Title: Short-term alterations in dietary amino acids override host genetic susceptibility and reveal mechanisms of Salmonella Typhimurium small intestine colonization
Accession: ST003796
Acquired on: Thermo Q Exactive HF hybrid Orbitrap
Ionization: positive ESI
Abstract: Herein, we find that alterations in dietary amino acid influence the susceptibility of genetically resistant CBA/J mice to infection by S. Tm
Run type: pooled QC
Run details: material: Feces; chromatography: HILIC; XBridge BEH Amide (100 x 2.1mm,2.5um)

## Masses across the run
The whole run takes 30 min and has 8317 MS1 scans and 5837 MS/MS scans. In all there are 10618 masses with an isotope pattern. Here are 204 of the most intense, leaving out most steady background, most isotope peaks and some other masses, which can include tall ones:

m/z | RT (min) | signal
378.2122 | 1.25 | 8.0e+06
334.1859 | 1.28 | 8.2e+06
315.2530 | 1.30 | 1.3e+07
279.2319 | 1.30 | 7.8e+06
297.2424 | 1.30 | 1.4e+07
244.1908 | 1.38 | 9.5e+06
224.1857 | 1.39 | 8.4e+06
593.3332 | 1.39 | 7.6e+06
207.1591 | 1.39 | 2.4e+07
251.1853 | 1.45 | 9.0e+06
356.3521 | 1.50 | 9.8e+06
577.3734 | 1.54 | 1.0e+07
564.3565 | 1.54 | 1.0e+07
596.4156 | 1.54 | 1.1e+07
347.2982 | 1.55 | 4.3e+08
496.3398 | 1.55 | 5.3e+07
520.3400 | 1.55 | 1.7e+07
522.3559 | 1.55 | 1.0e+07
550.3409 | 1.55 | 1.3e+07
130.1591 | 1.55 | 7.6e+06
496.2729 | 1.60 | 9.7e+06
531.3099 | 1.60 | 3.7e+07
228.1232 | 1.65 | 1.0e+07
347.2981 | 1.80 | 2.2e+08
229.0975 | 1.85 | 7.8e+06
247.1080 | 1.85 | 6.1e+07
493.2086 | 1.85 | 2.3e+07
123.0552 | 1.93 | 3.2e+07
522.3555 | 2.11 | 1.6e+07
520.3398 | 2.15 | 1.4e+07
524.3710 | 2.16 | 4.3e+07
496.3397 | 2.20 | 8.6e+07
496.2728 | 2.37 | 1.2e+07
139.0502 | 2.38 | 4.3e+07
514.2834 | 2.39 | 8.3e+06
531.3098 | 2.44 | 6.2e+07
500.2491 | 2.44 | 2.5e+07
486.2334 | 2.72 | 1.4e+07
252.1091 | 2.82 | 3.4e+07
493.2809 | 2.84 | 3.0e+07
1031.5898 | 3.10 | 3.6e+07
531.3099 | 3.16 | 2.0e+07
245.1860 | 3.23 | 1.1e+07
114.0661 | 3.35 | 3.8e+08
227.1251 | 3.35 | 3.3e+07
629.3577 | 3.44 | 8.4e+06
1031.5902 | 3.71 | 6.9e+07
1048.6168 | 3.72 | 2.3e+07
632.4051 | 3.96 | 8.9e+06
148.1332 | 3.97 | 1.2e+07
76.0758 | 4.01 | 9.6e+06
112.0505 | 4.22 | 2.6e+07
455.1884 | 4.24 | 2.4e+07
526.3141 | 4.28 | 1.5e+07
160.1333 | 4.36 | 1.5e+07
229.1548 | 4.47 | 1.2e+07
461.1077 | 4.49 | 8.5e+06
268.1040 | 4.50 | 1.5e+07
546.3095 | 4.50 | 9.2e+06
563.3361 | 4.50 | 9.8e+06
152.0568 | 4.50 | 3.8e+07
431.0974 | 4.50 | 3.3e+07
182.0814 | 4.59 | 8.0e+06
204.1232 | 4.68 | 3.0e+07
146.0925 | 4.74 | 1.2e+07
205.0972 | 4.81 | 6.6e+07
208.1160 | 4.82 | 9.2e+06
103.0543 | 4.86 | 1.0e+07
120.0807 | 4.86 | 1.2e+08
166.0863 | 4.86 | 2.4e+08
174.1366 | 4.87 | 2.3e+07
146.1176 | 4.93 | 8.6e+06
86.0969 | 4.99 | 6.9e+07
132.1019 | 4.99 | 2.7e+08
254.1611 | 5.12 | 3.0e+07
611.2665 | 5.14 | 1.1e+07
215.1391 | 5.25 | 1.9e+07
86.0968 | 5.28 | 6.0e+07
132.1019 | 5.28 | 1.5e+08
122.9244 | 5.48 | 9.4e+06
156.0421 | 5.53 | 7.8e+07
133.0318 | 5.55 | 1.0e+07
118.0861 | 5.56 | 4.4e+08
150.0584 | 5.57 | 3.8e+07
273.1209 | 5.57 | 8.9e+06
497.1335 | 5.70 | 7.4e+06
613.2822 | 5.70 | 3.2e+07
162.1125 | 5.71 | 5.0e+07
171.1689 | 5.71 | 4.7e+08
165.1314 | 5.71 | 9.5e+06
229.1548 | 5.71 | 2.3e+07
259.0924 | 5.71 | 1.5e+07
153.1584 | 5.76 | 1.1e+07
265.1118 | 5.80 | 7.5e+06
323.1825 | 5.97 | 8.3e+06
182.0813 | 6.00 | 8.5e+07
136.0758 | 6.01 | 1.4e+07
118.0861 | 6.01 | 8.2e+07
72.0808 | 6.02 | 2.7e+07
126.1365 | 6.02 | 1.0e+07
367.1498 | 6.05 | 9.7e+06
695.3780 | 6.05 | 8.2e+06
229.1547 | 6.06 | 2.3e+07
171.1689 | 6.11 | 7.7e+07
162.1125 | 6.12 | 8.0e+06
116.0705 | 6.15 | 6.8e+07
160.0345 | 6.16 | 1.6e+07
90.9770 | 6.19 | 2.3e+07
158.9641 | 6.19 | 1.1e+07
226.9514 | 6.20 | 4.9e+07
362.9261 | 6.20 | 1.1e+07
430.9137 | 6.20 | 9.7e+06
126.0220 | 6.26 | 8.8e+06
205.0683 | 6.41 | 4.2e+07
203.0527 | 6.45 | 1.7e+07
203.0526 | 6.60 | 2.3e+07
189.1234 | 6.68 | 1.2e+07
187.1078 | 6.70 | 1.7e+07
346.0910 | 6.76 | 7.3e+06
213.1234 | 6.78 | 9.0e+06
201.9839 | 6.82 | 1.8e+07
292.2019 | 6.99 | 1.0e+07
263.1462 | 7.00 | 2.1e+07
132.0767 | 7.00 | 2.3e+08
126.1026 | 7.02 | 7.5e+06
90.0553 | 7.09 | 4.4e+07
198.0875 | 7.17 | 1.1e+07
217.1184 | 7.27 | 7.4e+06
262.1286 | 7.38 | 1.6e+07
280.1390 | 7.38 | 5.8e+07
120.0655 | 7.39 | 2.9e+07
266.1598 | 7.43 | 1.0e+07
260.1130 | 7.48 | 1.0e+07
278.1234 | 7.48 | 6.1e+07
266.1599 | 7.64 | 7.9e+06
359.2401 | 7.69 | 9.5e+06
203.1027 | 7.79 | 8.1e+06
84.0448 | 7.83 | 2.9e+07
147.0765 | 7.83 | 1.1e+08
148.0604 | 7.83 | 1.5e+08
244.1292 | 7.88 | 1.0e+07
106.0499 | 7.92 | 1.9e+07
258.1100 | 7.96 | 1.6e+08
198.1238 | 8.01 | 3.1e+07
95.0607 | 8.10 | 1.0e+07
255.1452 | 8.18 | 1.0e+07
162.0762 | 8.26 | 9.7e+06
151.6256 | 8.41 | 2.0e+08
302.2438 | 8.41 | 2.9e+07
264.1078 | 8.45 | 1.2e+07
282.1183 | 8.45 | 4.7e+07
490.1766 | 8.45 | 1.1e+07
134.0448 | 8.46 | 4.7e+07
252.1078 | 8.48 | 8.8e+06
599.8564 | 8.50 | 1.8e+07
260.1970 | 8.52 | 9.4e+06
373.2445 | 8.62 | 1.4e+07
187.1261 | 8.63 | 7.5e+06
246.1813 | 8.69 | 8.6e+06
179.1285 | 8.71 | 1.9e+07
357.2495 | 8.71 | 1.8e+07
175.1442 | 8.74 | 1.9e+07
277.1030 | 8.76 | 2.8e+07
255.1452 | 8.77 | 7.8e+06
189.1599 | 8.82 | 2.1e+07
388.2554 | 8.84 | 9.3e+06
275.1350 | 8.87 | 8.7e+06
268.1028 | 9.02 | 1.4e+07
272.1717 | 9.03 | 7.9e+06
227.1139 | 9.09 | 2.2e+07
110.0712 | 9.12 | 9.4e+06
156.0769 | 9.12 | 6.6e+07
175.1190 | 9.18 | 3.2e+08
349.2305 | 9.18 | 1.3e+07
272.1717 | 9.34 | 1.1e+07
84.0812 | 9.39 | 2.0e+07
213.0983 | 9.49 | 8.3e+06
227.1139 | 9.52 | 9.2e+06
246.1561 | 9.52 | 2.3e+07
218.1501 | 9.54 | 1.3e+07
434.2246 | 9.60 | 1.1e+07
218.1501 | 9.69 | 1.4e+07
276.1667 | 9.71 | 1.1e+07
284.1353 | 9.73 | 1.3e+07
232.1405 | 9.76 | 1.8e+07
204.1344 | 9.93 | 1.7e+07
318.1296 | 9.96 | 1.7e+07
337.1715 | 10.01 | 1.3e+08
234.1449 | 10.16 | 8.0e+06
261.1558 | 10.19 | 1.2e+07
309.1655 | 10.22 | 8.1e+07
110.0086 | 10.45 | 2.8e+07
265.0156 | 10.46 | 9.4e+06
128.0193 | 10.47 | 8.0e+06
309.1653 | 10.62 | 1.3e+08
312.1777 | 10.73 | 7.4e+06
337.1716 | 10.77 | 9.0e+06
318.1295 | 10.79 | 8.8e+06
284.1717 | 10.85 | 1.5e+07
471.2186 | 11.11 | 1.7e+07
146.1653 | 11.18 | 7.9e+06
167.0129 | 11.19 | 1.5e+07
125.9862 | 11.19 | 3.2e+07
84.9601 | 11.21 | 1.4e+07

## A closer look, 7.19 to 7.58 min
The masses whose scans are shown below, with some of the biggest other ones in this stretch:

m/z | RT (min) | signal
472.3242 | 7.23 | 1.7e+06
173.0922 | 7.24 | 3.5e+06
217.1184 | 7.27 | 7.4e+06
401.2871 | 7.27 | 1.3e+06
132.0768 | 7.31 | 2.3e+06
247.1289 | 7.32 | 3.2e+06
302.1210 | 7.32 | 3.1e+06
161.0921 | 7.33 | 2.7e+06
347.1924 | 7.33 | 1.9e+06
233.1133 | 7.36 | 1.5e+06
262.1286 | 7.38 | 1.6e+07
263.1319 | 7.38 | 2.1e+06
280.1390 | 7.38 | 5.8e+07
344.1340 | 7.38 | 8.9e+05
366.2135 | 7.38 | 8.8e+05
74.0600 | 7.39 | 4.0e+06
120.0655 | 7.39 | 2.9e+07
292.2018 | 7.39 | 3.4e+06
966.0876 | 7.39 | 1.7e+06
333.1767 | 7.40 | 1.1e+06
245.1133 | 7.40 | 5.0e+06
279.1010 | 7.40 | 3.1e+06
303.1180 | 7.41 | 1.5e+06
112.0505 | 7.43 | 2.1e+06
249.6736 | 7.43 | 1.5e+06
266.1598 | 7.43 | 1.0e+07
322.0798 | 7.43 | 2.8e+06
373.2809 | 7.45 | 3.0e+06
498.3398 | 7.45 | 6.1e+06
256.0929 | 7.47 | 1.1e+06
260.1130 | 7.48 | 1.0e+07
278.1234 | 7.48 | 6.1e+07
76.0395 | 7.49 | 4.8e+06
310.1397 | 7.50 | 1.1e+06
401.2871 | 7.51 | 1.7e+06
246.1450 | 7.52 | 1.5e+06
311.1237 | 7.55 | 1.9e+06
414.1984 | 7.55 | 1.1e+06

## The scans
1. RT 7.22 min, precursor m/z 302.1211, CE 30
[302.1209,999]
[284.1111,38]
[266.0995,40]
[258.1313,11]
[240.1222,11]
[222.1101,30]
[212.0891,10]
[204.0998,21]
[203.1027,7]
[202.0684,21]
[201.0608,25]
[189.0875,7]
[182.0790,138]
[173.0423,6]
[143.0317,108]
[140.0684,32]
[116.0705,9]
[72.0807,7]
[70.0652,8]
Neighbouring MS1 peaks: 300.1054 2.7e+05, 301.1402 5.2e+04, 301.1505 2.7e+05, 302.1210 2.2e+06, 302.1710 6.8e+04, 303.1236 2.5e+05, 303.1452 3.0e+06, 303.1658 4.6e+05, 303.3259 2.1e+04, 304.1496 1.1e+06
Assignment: C11H21NNaO7+; most likely C11H21NO7 as [M+Na]+. No structure assigned.
Peaks: 302.1209 = C11H21NNaO7+ precursor; 284.1111 = C11H19NNaO6+; 258.1313 = C10H21NNaO5+; 222.1101 = C10H17NNaO3+; 212.0891 = C8H15NNaO4+; 202.0684 = C6H13NNaO5+; 182.0790 = C7H13NNaO3+; 173.0423 = C5H10NaO5+; 143.0317 = C4H8NaO4+; 140.0684 = C5H11NNaO2+; 116.0705 = C5H10NO2+; 72.0807 = C4H10N+; 70.0652 = C4H8N+
Possible structures for C11H21NO7 [M+Na]+ (probability): CC(C)C(NC(C=O)C(O)C(O)C(O)CO)C(=O)O, p=0.13; N-(1-deoxy-fructopyranos-1-yl)-valine betaine, CC(C)C(NCC1(O)OCC(O)C(O)C1O)C(=O)O, p=0.05; not listed, p=0.82

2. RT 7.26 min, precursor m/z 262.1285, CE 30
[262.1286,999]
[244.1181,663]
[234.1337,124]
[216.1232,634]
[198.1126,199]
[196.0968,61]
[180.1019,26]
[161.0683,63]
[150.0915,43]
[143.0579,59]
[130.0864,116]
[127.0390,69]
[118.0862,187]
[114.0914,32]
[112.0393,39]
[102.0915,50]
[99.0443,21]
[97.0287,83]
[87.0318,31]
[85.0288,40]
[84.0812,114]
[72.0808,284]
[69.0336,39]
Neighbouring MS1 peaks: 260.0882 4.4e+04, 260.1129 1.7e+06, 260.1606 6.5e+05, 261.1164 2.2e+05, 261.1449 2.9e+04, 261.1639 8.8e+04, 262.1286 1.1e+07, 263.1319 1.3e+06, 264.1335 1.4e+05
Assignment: Composition C11H20NO6+; not identified further. Likely class: Carboxylic acids and derivatives.
Peaks: 262.1286 = C11H20NO6+ precursor; 244.1181 = C11H18NO5+; 234.1337 = C10H20NO5+; 216.1232 = C10H18NO4+; 198.1126 = C10H16NO3+; 196.0968 = C10H14NO3+; 150.0915 = C9H12NO+; 130.0864 = C6H12NO2+; 127.0390 = C6H7O3+; 118.0862 = C5H12NO2+; 114.0914 = C6H12NO+; 112.0393 = C5H6NO2+; 102.0915 = C5H12NO+; 97.0287 = C5H5O2+; 85.0288 = C4H5O2+; 84.0812 = C5H10N+; 72.0808 = C4H10N+; 69.0336 = C4H5O+

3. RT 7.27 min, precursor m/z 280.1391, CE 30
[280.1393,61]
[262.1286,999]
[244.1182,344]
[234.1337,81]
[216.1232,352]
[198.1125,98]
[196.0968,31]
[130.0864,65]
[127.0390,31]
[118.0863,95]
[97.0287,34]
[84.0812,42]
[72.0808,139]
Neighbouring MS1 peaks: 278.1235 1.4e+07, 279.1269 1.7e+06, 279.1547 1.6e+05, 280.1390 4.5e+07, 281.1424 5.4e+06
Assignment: Appears at about the same time as scan 1, and the two masses fit one molecule, C11H21NO7, as [M+Na]+ there and [M+H]+ here. That would make the ion C11H22NO7+.
Peaks: 280.1393 = C11H22NO7+ precursor; 262.1286 = C11H20NO6+; 244.1182 = C11H18NO5+; 234.1337 = C10H20NO5+; 216.1232 = C10H18NO4+; 198.1125 = C10H16NO3+; 196.0968 = C10H14NO3+; 127.0390 = C6H7O3+; 118.0863 = C5H12NO2+; 97.0287 = C5H5O2+; 72.0808 = C4H10N+

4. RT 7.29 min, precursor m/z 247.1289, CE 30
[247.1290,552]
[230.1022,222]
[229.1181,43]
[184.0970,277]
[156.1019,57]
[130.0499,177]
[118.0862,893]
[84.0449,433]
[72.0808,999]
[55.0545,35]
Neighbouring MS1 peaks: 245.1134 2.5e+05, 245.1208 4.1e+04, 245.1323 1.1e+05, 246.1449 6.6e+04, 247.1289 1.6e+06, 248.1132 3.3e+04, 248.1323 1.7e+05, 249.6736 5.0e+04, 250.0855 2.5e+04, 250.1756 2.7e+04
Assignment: [M+H]+ of C10H18N2O5, probably gamma-glutamylvaline, CC(C)C(NC(=O)CCC(N)C(=O)O)C(=O)O. Likely class: Carboxylic acids and derivatives.
Peaks: 247.1290 = C10H19N2O5+ precursor; 230.1022 = C10H16NO5+; 229.1181 = C10H17N2O4+; 184.0970 = C9H14NO3+; 156.1019 = C8H14NO2+; 130.0499 = C5H8NO3+ (*C(=O)CCC(N)C(=O)O); 118.0862 = C5H12NO2+ (*NC(C(=O)O)C(C)C); 84.0449 = C4H6NO+; 72.0808 = C4H10N+ valine immonium
Possible structures for C10H18N2O5 [M+H]+ (probability): gamma-glutamylvaline, CC(C)C(NC(=O)CCC(N)C(=O)O)C(=O)O, p=0.71; 2-amino-5-[[(1S)-1-carboxybutyl]amino]-5-oxopentanoic acid, CCCC(NC(=O)CCC(N)C(=O)O)C(=O)O, p=0.04; not listed, p=0.25

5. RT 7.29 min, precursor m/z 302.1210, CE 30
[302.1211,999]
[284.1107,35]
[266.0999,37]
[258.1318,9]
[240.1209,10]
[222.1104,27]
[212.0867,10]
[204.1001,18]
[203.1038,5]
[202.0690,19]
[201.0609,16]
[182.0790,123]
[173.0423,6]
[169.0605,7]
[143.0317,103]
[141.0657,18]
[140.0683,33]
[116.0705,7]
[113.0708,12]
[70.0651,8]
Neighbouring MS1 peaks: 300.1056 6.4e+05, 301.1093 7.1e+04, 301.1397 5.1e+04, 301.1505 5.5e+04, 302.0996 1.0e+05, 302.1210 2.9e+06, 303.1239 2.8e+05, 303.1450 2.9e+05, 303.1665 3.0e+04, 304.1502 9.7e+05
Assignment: C11H21NNaO7+; most likely C11H21NO7 as [M+Na]+. No structure assigned.
Peaks: 302.1211 = C11H21NNaO7+ precursor; 284.1107 = C11H19NNaO6+; 258.1318 = C10H21NNaO5+; 240.1209 = C10H19NNaO4+; 222.1104 = C10H17NNaO3+; 202.0690 = C6H13NNaO5+; 182.0790 = C7H13NNaO3+; 173.0423 = C5H10NaO5+; 143.0317 = C4H8NaO4+; 140.0683 = C5H11NNaO2+; 116.0705 = C5H10NO2+; 70.0651 = C4H8N+
Possible structures for C11H21NO7 [M+Na]+ (probability): CC(C)C(NC(C=O)C(O)C(O)C(O)CO)C(=O)O, p=0.13; N-(1-deoxy-fructopyranos-1-yl)-valine betaine, CC(C)C(NCC1(O)OCC(O)C(O)C1O)C(=O)O, p=0.05; not listed, p=0.82

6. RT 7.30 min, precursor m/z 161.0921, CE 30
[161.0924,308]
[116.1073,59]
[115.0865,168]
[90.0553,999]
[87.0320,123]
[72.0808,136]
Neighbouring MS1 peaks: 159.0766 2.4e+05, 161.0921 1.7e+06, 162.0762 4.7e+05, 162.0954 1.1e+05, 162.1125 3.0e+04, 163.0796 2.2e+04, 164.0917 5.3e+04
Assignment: [M+H]+ of C6H12N2O3; probably alanyl-L-alanine, CC(N)C(=O)NC(C)C(=O)O or a near isomer. Likely class: Carboxylic acids and derivatives.
Peaks: 161.0924 = C6H13N2O3+ precursor; 115.0865 = C5H11N2O+; 90.0553 = C3H8NO2+; 72.0808 = C4H10N+

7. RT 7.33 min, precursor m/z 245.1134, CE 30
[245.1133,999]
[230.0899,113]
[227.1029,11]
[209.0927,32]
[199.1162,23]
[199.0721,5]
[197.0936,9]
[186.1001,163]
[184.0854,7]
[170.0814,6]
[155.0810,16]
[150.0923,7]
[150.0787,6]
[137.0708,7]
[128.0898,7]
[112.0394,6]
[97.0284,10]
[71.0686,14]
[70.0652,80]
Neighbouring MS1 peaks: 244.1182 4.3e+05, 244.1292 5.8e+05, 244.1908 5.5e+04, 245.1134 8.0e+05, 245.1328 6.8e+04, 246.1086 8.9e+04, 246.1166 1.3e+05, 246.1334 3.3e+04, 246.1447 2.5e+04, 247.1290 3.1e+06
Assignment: [M+H]+ of C10H16N2O5, probably palythine, COC1C(=N)CC(O)(CO)CC1=NCC(=O)O. Likely class: Carboxylic acids and derivatives.
Peaks: 245.1133 = C10H17N2O5+ precursor; 230.0899 = C9H14N2O5+•; 227.1029 = C10H15N2O4+; 209.0927 = C10H13N2O3+; 155.0810 = C7H11N2O2+; 150.0923 = C9H12NO+; 137.0708 = C7H9N2O+; 97.0284 = C5H5O2+; 70.0652 = C4H8N+
Possible structures for C10H16N2O5 [M+H]+ (probability): palythine, COC1C(=N)CC(O)(CO)CC1=NCC(=O)O, p=0.83; not listed, p=0.17

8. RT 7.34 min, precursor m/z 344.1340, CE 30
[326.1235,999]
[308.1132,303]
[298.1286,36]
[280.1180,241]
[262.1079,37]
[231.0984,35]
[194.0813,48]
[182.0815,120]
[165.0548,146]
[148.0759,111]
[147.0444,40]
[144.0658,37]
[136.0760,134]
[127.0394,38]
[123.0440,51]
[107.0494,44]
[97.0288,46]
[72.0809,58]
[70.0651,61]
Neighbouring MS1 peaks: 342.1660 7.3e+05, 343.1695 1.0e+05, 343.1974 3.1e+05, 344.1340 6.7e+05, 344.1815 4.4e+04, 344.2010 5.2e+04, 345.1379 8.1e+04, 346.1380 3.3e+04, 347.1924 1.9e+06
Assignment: C15H22NO8+; most likely C15H21NO8 as [M+H]+. No structure assigned. Likely class: Carboxylic acids and derivatives.
Peaks: 326.1235 = C15H20NO7+; 308.1132 = C15H18NO6+; 280.1180 = C14H18NO5+; 194.0813 = C10H12NO3+; 182.0815 = C9H12NO3+; 165.0548 = C9H9O3+; 148.0759 = C9H10NO+; 147.0444 = C9H7O2+; 136.0760 = C8H10NO+; 123.0440 = C7H7O2+; 107.0494 = C7H7O+; 97.0288 = C5H5O2+; 72.0809 = C4H10N+; 70.0651 = C4H8N+
Possible structures for C15H21NO8 [M+H]+ (probability): N-(1-deoxy-fructopyranos-1-yl)-tyrosine betaine, O=C(O)C(Cc1ccc(O)cc1)NCC1(O)OCC(O)C(O)C1O, p=0.18; N-Fructosyl tyrosine, O=C(O)C(Cc1ccc(O)cc1)NCC1(O)OC(CO)C(O)C1O, p=0.17; O=C(O)C(Cc1ccc(O)cc1)NCC(=O)C(O)C(O)C(O)CO, p=0.03; not listed, p=0.62

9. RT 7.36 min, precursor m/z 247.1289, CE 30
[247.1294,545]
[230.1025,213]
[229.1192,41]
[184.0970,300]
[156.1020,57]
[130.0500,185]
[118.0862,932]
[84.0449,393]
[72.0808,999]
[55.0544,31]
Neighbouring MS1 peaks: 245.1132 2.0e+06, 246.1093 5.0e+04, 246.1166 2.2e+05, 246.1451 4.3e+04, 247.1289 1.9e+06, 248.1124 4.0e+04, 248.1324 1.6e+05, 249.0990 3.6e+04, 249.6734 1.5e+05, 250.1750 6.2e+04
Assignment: [M+H]+ of C10H18N2O5, probably gamma-glutamylvaline, CC(C)C(NC(=O)CCC(N)C(=O)O)C(=O)O. Likely class: Carboxylic acids and derivatives.
Peaks: 247.1294 = C10H19N2O5+ precursor; 230.1025 = C10H16NO5+; 229.1192 = C10H17N2O4+; 184.0970 = C9H14NO3+; 156.1020 = C8H14NO2+; 130.0500 = C5H8NO3+ (*C(=O)CCC(N)C(=O)O); 118.0862 = C5H12NO2+ (*NC(C(=O)O)C(C)C); 84.0449 = C4H6NO+; 72.0808 = C4H10N+ valine immonium
Possible structures for C10H18N2O5 [M+H]+ (probability): gamma-glutamylvaline, CC(C)C(NC(=O)CCC(N)C(=O)O)C(=O)O, p=0.71; 2-amino-5-[[(1S)-1-carboxybutyl]amino]-5-oxopentanoic acid, CCCC(NC(=O)CCC(N)C(=O)O)C(=O)O, p=0.04; not listed, p=0.25

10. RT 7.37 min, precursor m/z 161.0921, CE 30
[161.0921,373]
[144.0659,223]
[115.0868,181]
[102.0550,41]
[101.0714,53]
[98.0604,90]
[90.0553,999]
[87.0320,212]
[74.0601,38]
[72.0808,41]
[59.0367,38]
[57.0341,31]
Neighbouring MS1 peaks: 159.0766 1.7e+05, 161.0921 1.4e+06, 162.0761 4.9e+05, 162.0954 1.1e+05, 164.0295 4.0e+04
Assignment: [M+H]+ of C6H12N2O3; probably alanyl-L-alanine, CC(N)C(=O)NC(C)C(=O)O or a near isomer.
Peaks: 161.0921 = C6H13N2O3+ precursor; 144.0659 = C6H10NO3+; 115.0868 = C5H11N2O+; 102.0550 = C4H8NO2+; 101.0714 = C4H9N2O+; 98.0604 = C5H8NO+; 90.0553 = C3H8NO2+; 72.0808 = C4H10N+

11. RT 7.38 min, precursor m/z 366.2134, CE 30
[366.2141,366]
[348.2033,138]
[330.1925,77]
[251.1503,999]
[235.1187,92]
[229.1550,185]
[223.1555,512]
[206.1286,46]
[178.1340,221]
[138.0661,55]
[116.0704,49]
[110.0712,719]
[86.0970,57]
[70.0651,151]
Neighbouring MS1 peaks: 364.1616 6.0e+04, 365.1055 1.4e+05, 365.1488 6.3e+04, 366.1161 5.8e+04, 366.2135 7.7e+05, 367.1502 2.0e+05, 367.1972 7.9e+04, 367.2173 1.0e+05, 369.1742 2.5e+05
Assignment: C17H28N5O4+; most likely C17H27N5O4 as [M+H]+. No structure assigned. Likely class: Carboxylic acids and derivatives.
Peaks: 366.2141 = C17H28N5O4+ precursor; 348.2033 = C17H26N5O3+; 330.1925 = C17H24N5O2+; 251.1503 = C12H19N4O2+; 235.1187 = C11H15N4O2+; 229.1550 = C11H21N2O3+; 223.1555 = C11H19N4O+; 206.1286 = C11H16N3O+; 178.1340 = C10H16N3+; 138.0661 = C6H8N3O+; 116.0704 = C5H10NO2+; 110.0712 = C5H8N3+; 86.0970 = C5H12N+; 70.0651 = C4H8N+
Possible structures for C17H27N5O4 [M+H]+ (probability): CCC(C)C(NC(=O)C(N)Cc1cnc[nH]1)C(=O)N1CCCC1C(=O)O, p=0.17; CC(C)CC(NC(=O)C(N)Cc1cnc[nH]1)C(=O)N1CCCC1C(=O)O, p=0.16; not listed, p=0.67

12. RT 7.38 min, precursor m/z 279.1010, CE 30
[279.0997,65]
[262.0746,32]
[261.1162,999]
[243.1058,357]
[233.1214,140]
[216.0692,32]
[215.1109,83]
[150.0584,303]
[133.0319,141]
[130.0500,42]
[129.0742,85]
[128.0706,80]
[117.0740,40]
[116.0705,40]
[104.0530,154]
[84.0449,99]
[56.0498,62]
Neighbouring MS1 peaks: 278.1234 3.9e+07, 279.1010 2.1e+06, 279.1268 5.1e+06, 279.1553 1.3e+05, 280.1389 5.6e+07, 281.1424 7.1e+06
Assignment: Composition C10H19N2O5S+; not identified further. Some main peaks are unassigned, so the spectrum may be mixed. The spectrum may be mixed.

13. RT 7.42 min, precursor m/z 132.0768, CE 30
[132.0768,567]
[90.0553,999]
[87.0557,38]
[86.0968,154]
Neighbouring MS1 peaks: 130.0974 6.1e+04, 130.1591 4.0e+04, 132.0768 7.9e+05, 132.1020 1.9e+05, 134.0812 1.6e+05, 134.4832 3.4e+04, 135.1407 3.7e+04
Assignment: [M+H]+ of C4H9N3O2, probably Creatine, CN(CC(=O)O)C(=N)N. Likely class: Carboxylic acids and derivatives.
Peaks: 132.0768 = C4H10N3O2+ precursor; 90.0553 = C3H8NO2+
Possible structures for C4H9N3O2 [M+H]+ (probability): Creatine, CN(CC(=O)O)C(=N)N, p=0.89; not listed, p=0.11

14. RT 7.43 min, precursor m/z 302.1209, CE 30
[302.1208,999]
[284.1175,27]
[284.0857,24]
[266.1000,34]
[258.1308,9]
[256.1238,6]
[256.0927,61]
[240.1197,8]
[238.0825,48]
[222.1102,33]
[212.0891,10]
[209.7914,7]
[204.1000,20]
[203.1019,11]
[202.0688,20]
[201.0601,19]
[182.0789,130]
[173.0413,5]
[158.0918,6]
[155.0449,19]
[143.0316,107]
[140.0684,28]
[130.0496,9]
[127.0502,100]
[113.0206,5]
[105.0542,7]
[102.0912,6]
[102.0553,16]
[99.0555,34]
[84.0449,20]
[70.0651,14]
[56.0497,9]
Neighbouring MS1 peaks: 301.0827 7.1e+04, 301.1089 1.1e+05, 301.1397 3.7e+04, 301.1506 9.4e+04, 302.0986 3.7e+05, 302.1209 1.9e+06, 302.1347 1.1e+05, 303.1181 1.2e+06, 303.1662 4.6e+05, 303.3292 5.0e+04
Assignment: [M+Na]+ of C11H21NO7; a weak lead is CC(C)C(NC(C=O)C(O)C(O)C(O)CO)C(=O)O or something close to it.
Peaks: 302.1208 = C11H21NNaO7+ precursor; 258.1308 = C10H21NNaO5+; 222.1102 = C10H17NNaO3+; 212.0891 = C8H15NNaO4+; 202.0688 = C6H13NNaO5+; 182.0789 = C7H13NNaO3+; 173.0413 = C5H10NaO5+; 143.0316 = C4H8NaO4+; 140.0684 = C5H11NNaO2+; 130.0496 = C5H8NO3+; 113.0206 = C3H6NaO3+; 105.0542 = C4H9O3+; 102.0912 = C5H12NO+; 102.0553 = C4H8NO2+; 84.0449 = C4H6NO+; 70.0651 = C4H8N+; 56.0497 = C3H6N+
Possible structures for C11H21NO7 [M+Na]+ (probability): CC(C)C(NC(C=O)C(O)C(O)C(O)CO)C(=O)O, p=0.30; not listed, p=0.70

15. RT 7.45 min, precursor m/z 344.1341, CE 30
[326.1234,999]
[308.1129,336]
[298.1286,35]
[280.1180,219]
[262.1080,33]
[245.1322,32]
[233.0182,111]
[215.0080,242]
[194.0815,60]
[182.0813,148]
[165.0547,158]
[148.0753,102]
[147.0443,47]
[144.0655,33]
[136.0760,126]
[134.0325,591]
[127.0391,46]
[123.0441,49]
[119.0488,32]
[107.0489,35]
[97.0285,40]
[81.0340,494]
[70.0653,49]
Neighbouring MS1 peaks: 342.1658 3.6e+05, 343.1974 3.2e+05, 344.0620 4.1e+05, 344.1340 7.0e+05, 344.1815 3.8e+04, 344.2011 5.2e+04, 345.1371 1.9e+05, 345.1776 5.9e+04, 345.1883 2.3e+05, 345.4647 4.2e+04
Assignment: [M+H]+ of C15H21NO8; probably N-Fructosyl tyrosine, O=C(O)C(Cc1ccc(O)cc1)NCC1(O)OC(CO)C(O)C1O or a near isomer.
Peaks: 326.1234 = C15H20NO7+; 308.1129 = C15H18NO6+; 280.1180 = C14H18NO5+; 194.0815 = C10H12NO3+; 182.0813 = C9H12NO3+; 165.0547 = C9H9O3+; 148.0753 = C9H10NO+; 147.0443 = C9H7O2+; 136.0760 = C8H10NO+; 127.0391 = C6H7O3+; 123.0441 = C7H7O2+; 81.0340 = C5H5O+; 70.0653 = C4H8N+
Possible structures for C15H21NO8 [M+H]+ (probability): N-Fructosyl tyrosine, O=C(O)C(Cc1ccc(O)cc1)NCC1(O)OC(CO)C(O)C1O, p=0.08; N-(1-deoxy-fructopyranos-1-yl)-tyrosine betaine, O=C(O)C(Cc1ccc(O)cc1)NCC1(O)OCC(O)C(O)C1O, p=0.07; not listed, p=0.85

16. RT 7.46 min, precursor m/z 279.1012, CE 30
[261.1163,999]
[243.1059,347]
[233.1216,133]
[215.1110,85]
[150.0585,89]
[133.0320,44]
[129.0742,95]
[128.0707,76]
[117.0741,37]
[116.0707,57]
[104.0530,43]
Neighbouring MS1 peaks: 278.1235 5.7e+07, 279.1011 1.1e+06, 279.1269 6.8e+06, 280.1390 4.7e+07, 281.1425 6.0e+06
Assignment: Composition C10H19N2O5S+; not identified further. Some main peaks are unassigned, so the spectrum may be mixed. The spectrum may be mixed.

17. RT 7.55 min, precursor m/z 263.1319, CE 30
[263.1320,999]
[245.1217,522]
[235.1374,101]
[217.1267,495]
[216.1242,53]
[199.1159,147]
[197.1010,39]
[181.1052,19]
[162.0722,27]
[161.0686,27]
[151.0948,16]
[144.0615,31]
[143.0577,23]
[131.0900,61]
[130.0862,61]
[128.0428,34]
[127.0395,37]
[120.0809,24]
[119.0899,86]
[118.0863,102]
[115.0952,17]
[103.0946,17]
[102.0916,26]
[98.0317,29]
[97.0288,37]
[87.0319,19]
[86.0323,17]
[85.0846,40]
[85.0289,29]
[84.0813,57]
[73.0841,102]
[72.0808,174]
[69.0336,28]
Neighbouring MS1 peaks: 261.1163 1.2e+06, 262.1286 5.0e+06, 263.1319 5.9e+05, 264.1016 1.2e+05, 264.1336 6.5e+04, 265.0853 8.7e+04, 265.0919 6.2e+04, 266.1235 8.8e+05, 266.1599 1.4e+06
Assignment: Composition C11H20NO6+; not identified further. What was isolated is the M+1 isotope of that ion.

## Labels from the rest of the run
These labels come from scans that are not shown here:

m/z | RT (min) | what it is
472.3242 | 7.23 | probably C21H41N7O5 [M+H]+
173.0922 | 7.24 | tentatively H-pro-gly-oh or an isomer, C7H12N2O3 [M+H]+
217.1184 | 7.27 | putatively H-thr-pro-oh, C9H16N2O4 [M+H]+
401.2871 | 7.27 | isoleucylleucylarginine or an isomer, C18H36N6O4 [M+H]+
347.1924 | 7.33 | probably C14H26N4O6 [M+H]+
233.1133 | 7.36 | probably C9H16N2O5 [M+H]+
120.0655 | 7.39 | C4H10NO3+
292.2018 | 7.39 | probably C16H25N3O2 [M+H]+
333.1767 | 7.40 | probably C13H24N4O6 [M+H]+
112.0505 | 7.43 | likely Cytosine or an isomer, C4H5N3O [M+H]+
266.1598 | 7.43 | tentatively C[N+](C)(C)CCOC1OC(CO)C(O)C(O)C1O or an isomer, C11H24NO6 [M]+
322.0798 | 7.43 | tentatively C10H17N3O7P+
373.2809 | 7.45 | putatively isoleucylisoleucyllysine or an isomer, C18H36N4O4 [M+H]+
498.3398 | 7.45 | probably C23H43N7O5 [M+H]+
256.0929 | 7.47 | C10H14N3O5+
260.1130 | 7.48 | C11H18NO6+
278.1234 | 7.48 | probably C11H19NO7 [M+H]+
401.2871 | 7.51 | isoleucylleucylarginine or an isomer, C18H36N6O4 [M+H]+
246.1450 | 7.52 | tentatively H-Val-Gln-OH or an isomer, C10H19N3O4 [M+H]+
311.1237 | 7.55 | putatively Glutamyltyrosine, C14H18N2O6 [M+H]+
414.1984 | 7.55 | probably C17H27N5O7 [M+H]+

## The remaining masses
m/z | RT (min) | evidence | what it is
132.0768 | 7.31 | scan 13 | likely Creatine, C4H9N3O2 [M+H]+
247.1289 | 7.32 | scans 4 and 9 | likely gamma-glutamylvaline, C10H18N2O5 [M+H]+
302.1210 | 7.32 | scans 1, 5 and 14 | tentatively CC(C)C(NC(C=O)C(O)C(O)C(O)CO)C(=O)O or an isomer, C11H21NO7 [M+Na]+
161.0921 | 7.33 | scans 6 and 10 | likely alanyl-L-alanine or an isomer, C6H12N2O3 [M+H]+
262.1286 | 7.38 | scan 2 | C11H20NO6+
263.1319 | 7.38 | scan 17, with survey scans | probably an isotope peak of 262.1286
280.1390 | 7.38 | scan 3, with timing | probably [M+H]+ of the molecule that gives 302.1210 (tentatively CC(C)C(NC(C=O)C(O)C(O)C(O)CO)C(=O)O or an isomer)
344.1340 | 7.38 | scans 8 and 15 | likely N-Fructosyl tyrosine or an isomer, C15H21NO8 [M+H]+
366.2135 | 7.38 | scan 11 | probably C17H27N5O4 [M+H]+
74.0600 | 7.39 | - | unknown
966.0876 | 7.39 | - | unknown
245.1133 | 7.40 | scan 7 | likely palythine, C10H16N2O5 [M+H]+
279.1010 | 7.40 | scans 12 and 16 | probably C10H19N2O5S+ (the spectrum may be mixed)
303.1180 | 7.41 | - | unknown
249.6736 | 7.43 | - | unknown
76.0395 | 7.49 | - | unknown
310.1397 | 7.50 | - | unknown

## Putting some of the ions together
- At 7.32 min, 2 masses probably come from one molecule, tentatively CC(C)C(NC(C=O)C(O)C(O)C(O)CO)C(=O)O or an isomer (C11H21NO7): 302.1210 [M+Na]+ and 280.1390 [M+H]+.